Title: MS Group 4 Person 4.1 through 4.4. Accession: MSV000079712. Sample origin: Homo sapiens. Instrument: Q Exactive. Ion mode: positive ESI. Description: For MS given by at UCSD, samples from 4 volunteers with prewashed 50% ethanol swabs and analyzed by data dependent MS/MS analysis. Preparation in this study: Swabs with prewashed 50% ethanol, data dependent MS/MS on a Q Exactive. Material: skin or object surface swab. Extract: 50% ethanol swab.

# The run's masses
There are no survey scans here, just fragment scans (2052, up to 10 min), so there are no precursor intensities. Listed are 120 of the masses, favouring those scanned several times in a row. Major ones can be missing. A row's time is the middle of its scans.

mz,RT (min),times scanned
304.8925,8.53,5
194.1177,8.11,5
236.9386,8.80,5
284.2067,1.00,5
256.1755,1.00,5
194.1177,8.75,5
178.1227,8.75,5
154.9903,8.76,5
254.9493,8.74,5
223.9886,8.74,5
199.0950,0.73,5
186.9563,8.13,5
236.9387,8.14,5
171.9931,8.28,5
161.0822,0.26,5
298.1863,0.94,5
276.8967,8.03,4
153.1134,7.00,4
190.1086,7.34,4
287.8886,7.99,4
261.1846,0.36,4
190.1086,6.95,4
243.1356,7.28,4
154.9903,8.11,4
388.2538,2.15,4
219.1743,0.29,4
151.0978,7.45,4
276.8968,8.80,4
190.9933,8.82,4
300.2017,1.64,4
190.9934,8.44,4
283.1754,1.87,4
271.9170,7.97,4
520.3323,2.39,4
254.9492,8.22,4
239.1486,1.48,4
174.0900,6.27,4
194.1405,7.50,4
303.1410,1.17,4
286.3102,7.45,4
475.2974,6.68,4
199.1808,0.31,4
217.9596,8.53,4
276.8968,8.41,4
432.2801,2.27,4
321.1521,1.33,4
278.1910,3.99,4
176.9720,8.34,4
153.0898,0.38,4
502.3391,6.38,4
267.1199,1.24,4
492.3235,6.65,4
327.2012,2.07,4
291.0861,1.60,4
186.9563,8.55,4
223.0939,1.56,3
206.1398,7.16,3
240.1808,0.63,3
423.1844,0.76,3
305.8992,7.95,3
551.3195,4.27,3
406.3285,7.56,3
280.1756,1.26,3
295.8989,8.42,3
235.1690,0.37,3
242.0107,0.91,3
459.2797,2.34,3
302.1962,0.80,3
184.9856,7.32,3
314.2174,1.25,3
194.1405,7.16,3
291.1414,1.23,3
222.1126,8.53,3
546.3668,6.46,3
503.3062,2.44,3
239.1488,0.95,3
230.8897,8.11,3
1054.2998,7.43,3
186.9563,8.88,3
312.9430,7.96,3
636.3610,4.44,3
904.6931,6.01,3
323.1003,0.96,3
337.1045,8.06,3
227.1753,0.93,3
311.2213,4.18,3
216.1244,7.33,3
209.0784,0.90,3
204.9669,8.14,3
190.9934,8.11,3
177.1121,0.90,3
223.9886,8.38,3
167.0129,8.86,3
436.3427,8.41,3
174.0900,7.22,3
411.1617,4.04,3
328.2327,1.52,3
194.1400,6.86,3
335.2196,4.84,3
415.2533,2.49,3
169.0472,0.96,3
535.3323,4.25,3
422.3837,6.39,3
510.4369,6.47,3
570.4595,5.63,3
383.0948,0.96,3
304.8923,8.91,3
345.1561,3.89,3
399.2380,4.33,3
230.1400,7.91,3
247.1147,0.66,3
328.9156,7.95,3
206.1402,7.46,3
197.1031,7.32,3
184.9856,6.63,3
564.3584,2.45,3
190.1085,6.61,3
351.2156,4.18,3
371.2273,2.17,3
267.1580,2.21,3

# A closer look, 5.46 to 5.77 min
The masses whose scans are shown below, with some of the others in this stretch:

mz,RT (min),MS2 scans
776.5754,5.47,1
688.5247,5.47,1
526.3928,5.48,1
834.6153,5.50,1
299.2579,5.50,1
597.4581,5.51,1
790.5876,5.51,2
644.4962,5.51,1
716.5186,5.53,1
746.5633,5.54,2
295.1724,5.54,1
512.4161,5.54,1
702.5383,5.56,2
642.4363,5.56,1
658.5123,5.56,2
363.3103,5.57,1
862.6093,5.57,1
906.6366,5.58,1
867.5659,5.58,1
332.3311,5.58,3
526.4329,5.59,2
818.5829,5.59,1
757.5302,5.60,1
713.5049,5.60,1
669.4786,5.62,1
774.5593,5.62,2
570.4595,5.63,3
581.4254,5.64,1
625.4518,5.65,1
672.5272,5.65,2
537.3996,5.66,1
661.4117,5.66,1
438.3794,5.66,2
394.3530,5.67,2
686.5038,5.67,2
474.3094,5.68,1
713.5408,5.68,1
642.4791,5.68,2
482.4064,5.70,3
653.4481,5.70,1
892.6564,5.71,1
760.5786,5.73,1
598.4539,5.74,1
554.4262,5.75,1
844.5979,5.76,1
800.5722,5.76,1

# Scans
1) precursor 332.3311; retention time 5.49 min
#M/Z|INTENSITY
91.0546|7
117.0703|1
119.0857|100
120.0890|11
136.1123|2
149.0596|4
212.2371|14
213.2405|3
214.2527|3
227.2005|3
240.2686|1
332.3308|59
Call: [M]+ of C23H42N; probably dodecyl-[(4-ethylphenyl)methyl]-dimethylazanium, CCCCCCCCCCCC[N+](C)(C)Cc1ccc(CC)cc1 or a near isomer. (p = 0.72). Class: Benzene and substituted derivatives.
Fragment ions: 91.0546: C7H7+; 119.0857: C9H11+; 212.2371: C14H30N+ loss of C9H12; 332.3308: precursor

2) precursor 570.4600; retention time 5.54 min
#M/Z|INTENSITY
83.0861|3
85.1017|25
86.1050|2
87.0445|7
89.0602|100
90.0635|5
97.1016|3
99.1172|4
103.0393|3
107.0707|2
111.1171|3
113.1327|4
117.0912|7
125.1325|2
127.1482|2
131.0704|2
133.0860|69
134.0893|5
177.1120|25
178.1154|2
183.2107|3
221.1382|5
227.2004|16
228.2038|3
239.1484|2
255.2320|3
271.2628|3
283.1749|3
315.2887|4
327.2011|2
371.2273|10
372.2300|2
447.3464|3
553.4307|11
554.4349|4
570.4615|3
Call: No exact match. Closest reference: Polidocanol, CCCCCCCCCCCCOCCOCCOCCOCCOCCOCCOCCOCCOCCO ([M+NH4]+ 600.4681), shifted by -30.0106 (-CH2O). Formula C29H60O9, [M+NH4]+. The formula is firmer than the structure.
Fragment ions: 83.0861: C6H11+; 85.1017: C6H13+; 87.0445: C4H7O2+; 89.0602: C4H9O2+; 97.1016: C7H13+; 99.1172: C7H15+; 107.0707: C4H11O3+; 111.1171: C8H15+; 113.1327: C8H17+; 117.0912: C6H13O2+; 125.1325: C9H17+; 127.1482: C9H19+; 131.0704: C6H11O3+; 183.2107: C13H27+; 221.1382: C10H21O5+; 239.1484: C10H23O6+; 271.2628: C17H35O2+; 283.1749: C12H27O7+; 327.2011: C14H31O8+; 371.2273: C16H35O9+ loss of C13H29N; 553.4307: C29H61O9+ loss of NH3; 570.4615: precursor

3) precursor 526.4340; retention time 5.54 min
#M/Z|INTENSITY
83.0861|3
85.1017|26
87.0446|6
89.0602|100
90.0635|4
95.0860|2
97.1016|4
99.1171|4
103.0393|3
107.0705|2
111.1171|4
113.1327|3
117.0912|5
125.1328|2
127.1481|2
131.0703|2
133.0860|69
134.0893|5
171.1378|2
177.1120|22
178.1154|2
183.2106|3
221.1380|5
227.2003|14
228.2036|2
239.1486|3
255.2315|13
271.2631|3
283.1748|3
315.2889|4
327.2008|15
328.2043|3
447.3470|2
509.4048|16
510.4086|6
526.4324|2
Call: Ion C27H60NO8+, likely [M+NH4]+ of C27H56O8; structure open. (p = 0.94). Class: Organooxygen compounds.
Fragment ions: 85.1017: C6H13+; 87.0446: C4H7O2+; 117.0912: C6H13O2+; 227.2003: C14H27O2+; 255.2315: C16H31O2+; 327.2008: C14H31O8+ loss of C13H29N; 509.4048: C27H57O8+ loss of NH3; 526.4324: precursor
Structure candidates for C27H56O8 [M+NH4]+, most likely first: CCCCCCCCCCCCCOCCOCCOCCOCCOCCOCCOCCO (0.19); CCCCCCCCCCCC(C)OCCOCCOCCOCCOCCOCCOCCO (in silico) (0.10); not listed (0.71)

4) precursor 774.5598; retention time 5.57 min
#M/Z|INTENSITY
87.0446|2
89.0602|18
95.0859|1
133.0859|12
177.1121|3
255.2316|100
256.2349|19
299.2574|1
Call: [M+NH4]+ of C38H76O14; probably CCCCCCCCCCCCCC(=O)OCCOCCOCCOCCOCCOCCOCCOCCOCCOCCOCCOCCO or a near isomer. (p = 0.71).
Fragment ions: 89.0602: C4H9O2+; 255.2316: C16H31O2+

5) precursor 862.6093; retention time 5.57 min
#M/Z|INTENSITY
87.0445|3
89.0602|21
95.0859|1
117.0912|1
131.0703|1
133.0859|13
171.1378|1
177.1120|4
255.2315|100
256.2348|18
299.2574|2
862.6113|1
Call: [M+NH4]+ of C42H84O16; probably CCCCCCCCCCCCCC(=O)OCCOCCOCCOCCOCCOCCOCCOCCOCCOCCOCCOCCOCCOCCO or a near isomer. (p = 0.78). Class: Fatty Acyls.
Fragment ions: 89.0602: C4H9O2+; 255.2315: C16H31O2+; 862.6113: precursor

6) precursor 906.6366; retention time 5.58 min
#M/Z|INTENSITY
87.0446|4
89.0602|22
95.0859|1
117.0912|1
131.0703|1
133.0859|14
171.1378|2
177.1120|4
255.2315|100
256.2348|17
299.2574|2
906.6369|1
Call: [M+NH4]+ of C44H88O17; probably CCCCCCCCCCCCCC(=O)OCCOCCOCCOCCOCCOCCOCCOCCOCCOCCOCCOCCOCCOCCOCCO or a near isomer. (p = 0.78). Class: Fatty Acyls.
Fragment ions: 87.0446: C4H7O2+; 89.0602: C4H9O2+; 255.2315: C16H31O2+; 906.6369: precursor

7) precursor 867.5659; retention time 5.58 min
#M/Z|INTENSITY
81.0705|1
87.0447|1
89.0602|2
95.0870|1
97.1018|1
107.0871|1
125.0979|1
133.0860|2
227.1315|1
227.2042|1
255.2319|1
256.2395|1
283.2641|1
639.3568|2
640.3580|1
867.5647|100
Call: Comes out with scan 5, and together they fit one molecule, C42H84O16, as [M+NH4]+ there and [M+Na]+ here. [M+Na]+ of C42H84O16; probably CCCCCCCCCCCCCC(=O)OCCOCCOCCOCCOCCOCCOCCOCCOCCOCCOCCOCCOCCOCCO or a near isomer. (p = 0.73). Class: Fatty Acyls. Another ion of the same compound would help confirm this.
Fragment ions: 81.0705: C6H9+; 87.0447: C4H7O2+; 89.0602: C4H9O2+; 97.1018: C7H13+; 255.2319: C16H31O2+; 283.2641: C18H35O2+; 639.3568: C28H56NaO14+; 867.5647: precursor

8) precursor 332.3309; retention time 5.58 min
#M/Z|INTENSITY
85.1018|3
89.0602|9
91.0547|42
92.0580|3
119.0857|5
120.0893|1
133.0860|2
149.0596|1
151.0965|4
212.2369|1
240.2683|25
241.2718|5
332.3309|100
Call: [M]+ of C23H42N; probably Benzyl-dimethyl-tetradecylammonium, CCCCCCCCCCCCCC[N+](C)(C)Cc1ccccc1 or a near isomer. (p = 0.79). Class: Benzene and substituted derivatives.
Fragment ions: 85.1018: C6H13+; 91.0547: C7H7+; 119.0857: C9H11+; 240.2683: C16H34N+ loss of C7H8; 332.3309: precursor

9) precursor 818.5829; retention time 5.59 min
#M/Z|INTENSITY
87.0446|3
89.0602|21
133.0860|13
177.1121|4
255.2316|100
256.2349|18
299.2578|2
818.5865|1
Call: [M+NH4]+ of C40H80O15; probably CCCCCCCCCCCCCC(=O)OCCOCCOCCOCCOCCOCCOCCOCCOCCOCCOCCOCCOCCO or a near isomer. (p = 0.78). Class: Fatty Acyls.
Fragment ions: 89.0602: C4H9O2+; 255.2316: C16H31O2+; 818.5865: precursor

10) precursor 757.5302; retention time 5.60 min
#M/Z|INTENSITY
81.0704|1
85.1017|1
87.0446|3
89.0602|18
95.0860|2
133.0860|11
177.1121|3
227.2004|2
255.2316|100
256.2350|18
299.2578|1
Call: Elutes with scan 4, and together they fit one molecule, C38H76O14, as [M+NH4]+ there and [M+H]+ here. [M+H]+ of C38H76O14; probably CCCCCCCCCCCCCC(=O)OCCOCCOCCOCCOCCOCCOCCOCCOCCOCCOCCOCCO or a near isomer. (p = 0.73).
Fragment ions: 89.0602: C4H9O2+; 255.2316: C16H31O2+

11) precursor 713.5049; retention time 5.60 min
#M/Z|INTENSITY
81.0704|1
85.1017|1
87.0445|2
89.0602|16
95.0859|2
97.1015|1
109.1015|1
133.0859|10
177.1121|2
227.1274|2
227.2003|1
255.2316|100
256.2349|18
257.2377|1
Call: [M+H]+ of C36H72O13; probably CCCCCCCCCCCCCC(=O)OCCOCCOCCOCCOCCOCCOCCOCCOCCOCCOCCO or a near isomer. (p = 0.72).
Fragment ions: 89.0602: C4H9O2+; 255.2316: C16H31O2+

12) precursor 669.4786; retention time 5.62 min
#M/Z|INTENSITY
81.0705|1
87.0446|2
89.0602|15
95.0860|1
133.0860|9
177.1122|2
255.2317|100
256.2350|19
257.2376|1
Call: Best ion formula, uncertain: C34H69O12+. Another ion of the same compound would help confirm this. (p = 0.63).
Fragment ions: 89.0602: C4H9O2+; 255.2317: C16H31O2+

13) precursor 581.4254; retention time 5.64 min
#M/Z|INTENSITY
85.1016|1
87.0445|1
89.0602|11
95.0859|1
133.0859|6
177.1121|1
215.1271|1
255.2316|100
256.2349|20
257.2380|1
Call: [M+H]+ of C30H60O10; a weak lead is CCCCCCCCCCCCCC(=O)OCCOCCOCCOCCOCCOCCOCCOCCO or something close to it. (p = 0.68). Class: Fatty Acyls.
Fragment ions: 89.0602: C4H9O2+; 255.2316: C16H31O2+

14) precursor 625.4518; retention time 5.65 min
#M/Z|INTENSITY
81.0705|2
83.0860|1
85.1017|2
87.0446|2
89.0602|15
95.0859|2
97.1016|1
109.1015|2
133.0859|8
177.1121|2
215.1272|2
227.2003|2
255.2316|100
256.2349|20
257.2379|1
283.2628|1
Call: [M+H]+ of C32H64O11; probably CCCCCCCCCCCCCC(=O)OCCOCCOCCOCCOCCOCCOCCOCCOCCO or a near isomer. (p = 0.72).
Fragment ions: 89.0602: C4H9O2+; 255.2316: C16H31O2+

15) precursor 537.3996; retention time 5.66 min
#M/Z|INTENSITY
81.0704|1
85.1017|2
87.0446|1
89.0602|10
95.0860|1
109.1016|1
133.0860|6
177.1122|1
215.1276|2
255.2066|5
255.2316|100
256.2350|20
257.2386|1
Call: [M+H]+ of C28H56O9; a weak lead is CCCCCCCCCCCCCC(=O)OCCOCCOCCOCCOCCOCCOCCO or something close to it. (p = 0.67). Class: Fatty Acyls.
Fragment ions: 89.0602: C4H9O2+; 255.2316: C16H31O2+

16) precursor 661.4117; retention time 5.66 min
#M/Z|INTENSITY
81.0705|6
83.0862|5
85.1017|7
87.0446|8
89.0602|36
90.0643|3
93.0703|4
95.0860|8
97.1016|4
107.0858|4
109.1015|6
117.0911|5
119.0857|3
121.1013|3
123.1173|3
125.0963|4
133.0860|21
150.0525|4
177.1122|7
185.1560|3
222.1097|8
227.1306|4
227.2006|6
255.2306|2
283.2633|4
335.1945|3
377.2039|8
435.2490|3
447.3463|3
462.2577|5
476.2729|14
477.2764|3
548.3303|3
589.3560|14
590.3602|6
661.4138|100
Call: Ion C33H58N4NaO8+, likely [M+Na]+ of C33H58N4O8; structure open. (p = 0.81). Class: Peptidomimetics. Another ion of the same compound would help confirm this.
Fragment ions: 81.0705: C6H9+; 83.0862: C6H11+; 85.1017: C6H13+; 87.0446: C4H7O2+; 93.0703: C7H9+; 95.0860: C7H11+; 97.1016: C7H13+; 107.0858: C8H11+; 109.1015: C8H13+; 117.0911: C6H13O2+; 119.0857: C9H11+; 121.1013: C9H13+; 123.1173: C9H15+; 125.0963: C8H13O+; 150.0525: C6H9NNaO2+; 227.2006: C14H27O2+; 283.2633: C18H35O2+; 589.3560: C29H50N4NaO7+ loss of C4H8O; 661.4138: precursor

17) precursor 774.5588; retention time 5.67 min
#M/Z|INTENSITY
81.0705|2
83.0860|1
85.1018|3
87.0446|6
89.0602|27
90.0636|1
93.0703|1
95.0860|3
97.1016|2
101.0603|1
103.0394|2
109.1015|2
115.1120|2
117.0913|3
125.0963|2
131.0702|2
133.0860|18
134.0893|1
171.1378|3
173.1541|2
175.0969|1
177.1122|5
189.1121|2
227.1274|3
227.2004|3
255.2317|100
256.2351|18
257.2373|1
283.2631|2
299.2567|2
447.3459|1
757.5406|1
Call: [M+NH4]+ of C38H76O14; probably CCCCCCCCCCCCCC(=O)OCCOCCOCCOCCOCCOCCOCCOCCOCCOCCOCCOCCO or a near isomer. (p = 0.70).
Fragment ions: 87.0446: C4H7O2+; 89.0602: C4H9O2+; 255.2317: C16H31O2+

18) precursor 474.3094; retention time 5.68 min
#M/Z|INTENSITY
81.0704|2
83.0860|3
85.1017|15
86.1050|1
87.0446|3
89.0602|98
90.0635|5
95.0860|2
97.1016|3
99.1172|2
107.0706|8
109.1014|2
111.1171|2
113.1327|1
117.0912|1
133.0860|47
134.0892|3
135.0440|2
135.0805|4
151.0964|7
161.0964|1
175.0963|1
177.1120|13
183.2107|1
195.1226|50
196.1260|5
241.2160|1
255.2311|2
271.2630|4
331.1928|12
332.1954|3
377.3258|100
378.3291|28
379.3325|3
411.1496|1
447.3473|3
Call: [M+NH4]+ of C21H44O8S; a weak lead is CCCCCCCCCCCCCOCCOCCOCCOCCOS(=O)(=O)O or something close to it. (p = 0.62). Class: Organic sulfuric acids and derivatives.
Fragment ions: 85.1017: C6H13+; 89.0602: C4H9O2+; 107.0706: C4H11O3+; 151.0964: C6H15O4+; 195.1226: C8H19O5+; 271.2630: C17H35O2+; 377.3258: C21H45O5+ loss of H3NO3S

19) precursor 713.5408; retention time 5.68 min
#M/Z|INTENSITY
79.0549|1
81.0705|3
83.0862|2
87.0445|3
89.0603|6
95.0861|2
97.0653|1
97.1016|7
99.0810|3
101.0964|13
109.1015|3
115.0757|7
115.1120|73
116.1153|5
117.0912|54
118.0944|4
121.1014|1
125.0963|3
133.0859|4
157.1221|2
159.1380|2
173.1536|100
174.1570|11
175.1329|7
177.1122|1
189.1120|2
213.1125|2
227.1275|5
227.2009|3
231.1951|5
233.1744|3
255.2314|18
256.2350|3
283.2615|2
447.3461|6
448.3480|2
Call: Best ion formula, uncertain: C37H77O12+. Another ion of the same compound would help confirm this. (p = 0.90).
Fragment ions: 89.0603: C4H9O2+; 97.1016: C7H13+; 101.0964: C6H13O+; 115.0757: C6H11O2+; 115.1120: C7H15O+; 117.0912: C6H13O2+; 173.1536: C10H21O2+; 175.1329: C9H19O3+; 227.1275: C12H19O4+; 231.1951: C13H27O3+; 255.2314: C16H31O2+

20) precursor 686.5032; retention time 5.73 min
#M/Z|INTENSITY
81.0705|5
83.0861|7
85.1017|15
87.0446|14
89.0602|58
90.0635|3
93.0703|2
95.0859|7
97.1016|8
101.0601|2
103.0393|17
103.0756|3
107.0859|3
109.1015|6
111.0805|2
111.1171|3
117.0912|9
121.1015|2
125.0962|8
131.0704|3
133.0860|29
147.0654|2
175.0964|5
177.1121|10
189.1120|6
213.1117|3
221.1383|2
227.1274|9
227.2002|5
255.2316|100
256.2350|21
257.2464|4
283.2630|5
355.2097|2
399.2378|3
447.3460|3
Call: [M+NH4]+ of C34H68O12; a weak lead is CCCCCCCCCCCCCC(=O)OCCOCCOCCOCCOCCOCCOCCOCCOCCOCCO or something close to it. (p = 0.64).
Fragment ions: 81.0705: C6H9+; 83.0861: C6H11+; 85.1017: C6H13+; 87.0446: C4H7O2+; 89.0602: C4H9O2+; 95.0859: C7H11+; 97.1016: C7H13+; 103.0393: C4H7O3+; 109.1015: C8H13+; 117.0912: C6H13O2+; 125.0962: C8H13O+; 175.0964: C8H15O4+; 189.1120: C9H17O4+; 227.1274: C12H19O4+; 227.2002: C14H27O2+; 255.2316: C16H31O2+; 283.2630: C18H35O2+

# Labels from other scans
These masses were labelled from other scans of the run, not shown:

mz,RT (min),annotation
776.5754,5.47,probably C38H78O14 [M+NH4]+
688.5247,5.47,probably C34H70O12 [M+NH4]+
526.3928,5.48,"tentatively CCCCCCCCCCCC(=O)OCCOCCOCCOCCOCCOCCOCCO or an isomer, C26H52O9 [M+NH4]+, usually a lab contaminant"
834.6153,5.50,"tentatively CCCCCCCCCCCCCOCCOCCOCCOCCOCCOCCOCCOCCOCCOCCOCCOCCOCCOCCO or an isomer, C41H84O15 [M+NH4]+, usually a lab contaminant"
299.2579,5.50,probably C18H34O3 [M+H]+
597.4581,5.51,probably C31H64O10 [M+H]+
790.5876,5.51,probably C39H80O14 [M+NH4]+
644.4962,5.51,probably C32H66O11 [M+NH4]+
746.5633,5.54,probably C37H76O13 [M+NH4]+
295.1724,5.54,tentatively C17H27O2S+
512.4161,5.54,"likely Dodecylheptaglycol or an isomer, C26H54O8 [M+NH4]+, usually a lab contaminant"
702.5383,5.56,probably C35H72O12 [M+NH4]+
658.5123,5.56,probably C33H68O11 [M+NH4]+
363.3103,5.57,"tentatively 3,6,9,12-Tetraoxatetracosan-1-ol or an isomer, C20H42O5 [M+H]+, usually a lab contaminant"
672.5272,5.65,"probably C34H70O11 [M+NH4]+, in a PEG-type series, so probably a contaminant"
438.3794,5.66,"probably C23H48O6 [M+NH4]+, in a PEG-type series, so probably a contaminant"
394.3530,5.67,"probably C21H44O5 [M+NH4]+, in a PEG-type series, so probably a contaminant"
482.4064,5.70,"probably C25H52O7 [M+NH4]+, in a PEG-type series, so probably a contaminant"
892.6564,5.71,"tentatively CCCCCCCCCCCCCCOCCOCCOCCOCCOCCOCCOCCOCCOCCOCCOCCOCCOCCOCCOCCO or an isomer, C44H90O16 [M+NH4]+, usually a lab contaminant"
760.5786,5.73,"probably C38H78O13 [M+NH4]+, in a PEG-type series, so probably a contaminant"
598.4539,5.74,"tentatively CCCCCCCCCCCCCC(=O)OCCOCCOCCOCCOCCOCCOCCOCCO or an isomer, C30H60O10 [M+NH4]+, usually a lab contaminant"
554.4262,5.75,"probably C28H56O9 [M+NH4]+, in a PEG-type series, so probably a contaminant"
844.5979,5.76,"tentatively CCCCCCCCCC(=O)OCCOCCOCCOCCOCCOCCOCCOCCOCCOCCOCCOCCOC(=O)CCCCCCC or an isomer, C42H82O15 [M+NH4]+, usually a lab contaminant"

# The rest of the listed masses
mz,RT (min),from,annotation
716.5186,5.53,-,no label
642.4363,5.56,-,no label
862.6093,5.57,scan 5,"likely CCCCCCCCCCCCCC(=O)OCCOCCOCCOCCOCCOCCOCCOCCOCCOCCOCCOCCOCCOCCO or an isomer, C42H84O16 [M+NH4]+, usually a lab contaminant"
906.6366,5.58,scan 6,"likely CCCCCCCCCCCCCC(=O)OCCOCCOCCOCCOCCOCCOCCOCCOCCOCCOCCOCCOCCOCCOCCO or an isomer, C44H88O17 [M+NH4]+, usually a lab contaminant"
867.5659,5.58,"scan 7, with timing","probably [M+Na]+ of the molecule that gives 862.6093 (C42H84O16), usually a lab contaminant"
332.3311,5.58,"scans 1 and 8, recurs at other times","likely dodecyl-[(4-ethylphenyl)methyl]-dimethylazanium or an isomer, C23H42N [M]+, usually a lab contaminant (perhaps background, or a peak's tail)"
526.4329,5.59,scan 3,"probably C27H56O8 [M+NH4]+, in a PEG-type series, so probably a contaminant"
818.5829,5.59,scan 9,"likely CCCCCCCCCCCCCC(=O)OCCOCCOCCOCCOCCOCCOCCOCCOCCOCCOCCOCCOCCO or an isomer, C40H80O15 [M+NH4]+, usually a lab contaminant"
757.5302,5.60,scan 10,"likely CCCCCCCCCCCCCC(=O)OCCOCCOCCOCCOCCOCCOCCOCCOCCOCCOCCOCCO or an isomer, C38H76O14 [M+H]+, usually a lab contaminant"
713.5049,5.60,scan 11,"likely CCCCCCCCCCCCCC(=O)OCCOCCOCCOCCOCCOCCOCCOCCOCCOCCOCCO or an isomer, C36H72O13 [M+H]+, usually a lab contaminant"
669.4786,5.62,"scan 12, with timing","probably [M+H]+ of the molecule that gives 686.5038 (C34H68O12), usually a lab contaminant"
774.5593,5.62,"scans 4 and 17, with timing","probably [M+NH4]+ of the molecule that gives 757.5302 (C38H76O14), usually a lab contaminant"
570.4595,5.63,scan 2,"probably C29H60O9 [M+NH4]+, in a PEG-type series, so probably a contaminant"
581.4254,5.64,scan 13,"tentatively CCCCCCCCCCCCCC(=O)OCCOCCOCCOCCOCCOCCOCCOCCO or an isomer, C30H60O10 [M+H]+, usually a lab contaminant"
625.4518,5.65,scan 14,"likely CCCCCCCCCCCCCC(=O)OCCOCCOCCOCCOCCOCCOCCOCCOCCO or an isomer, C32H64O11 [M+H]+, usually a lab contaminant"
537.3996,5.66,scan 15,"tentatively CCCCCCCCCCCCCC(=O)OCCOCCOCCOCCOCCOCCOCCO or an isomer, C28H56O9 [M+H]+, usually a lab contaminant"
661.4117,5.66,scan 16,probably C33H58N4O8 [M+Na]+
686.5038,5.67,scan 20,"tentatively CCCCCCCCCCCCCC(=O)OCCOCCOCCOCCOCCOCCOCCOCCOCCOCCO or an isomer, C34H68O12 [M+NH4]+, usually a lab contaminant"
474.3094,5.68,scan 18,"tentatively CCCCCCCCCCCCCOCCOCCOCCOCCOS(=O)(=O)O or an isomer, C21H44O8S [M+NH4]+, usually a lab contaminant"
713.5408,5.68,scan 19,tentatively C37H77O12+
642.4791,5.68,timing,"probably [M+NH4]+ of the molecule that gives 625.4518 (C32H64O11), usually a lab contaminant"
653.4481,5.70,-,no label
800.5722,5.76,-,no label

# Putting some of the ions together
- At 5.57 min, 2 masses probably come from one molecule, likely CCCCCCCCCCCCCC(=O)OCCOCCOCCOCCOCCOCCOCCOCCOCCOCCOCCOCCOCCOCCO or an isomer (C42H84O16), usually a lab contaminant: 862.6093 [M+NH4]+ and 867.5659 [M+Na]+.
- At 5.60 min, 2 masses probably come from one molecule, likely CCCCCCCCCCCCCC(=O)OCCOCCOCCOCCOCCOCCOCCOCCOCCOCCOCCOCCO or an isomer (C38H76O14), usually a lab contaminant: 757.5302 [M+H]+ and 774.5593 [M+NH4]+.
- At 5.65 min, 2 masses probably come from one molecule, likely CCCCCCCCCCCCCC(=O)OCCOCCOCCOCCOCCOCCOCCOCCOCCO or an isomer (C32H64O11), usually a lab contaminant: 625.4518 [M+H]+ and 642.4791 [M+NH4]+.
- At 5.67 min, 2 masses probably come from one molecule, tentatively CCCCCCCCCCCCCC(=O)OCCOCCOCCOCCOCCOCCOCCOCCOCCOCCO or an isomer (C34H68O12), usually a lab contaminant: 686.5038 [M+NH4]+ and 669.4786 [M+H]+.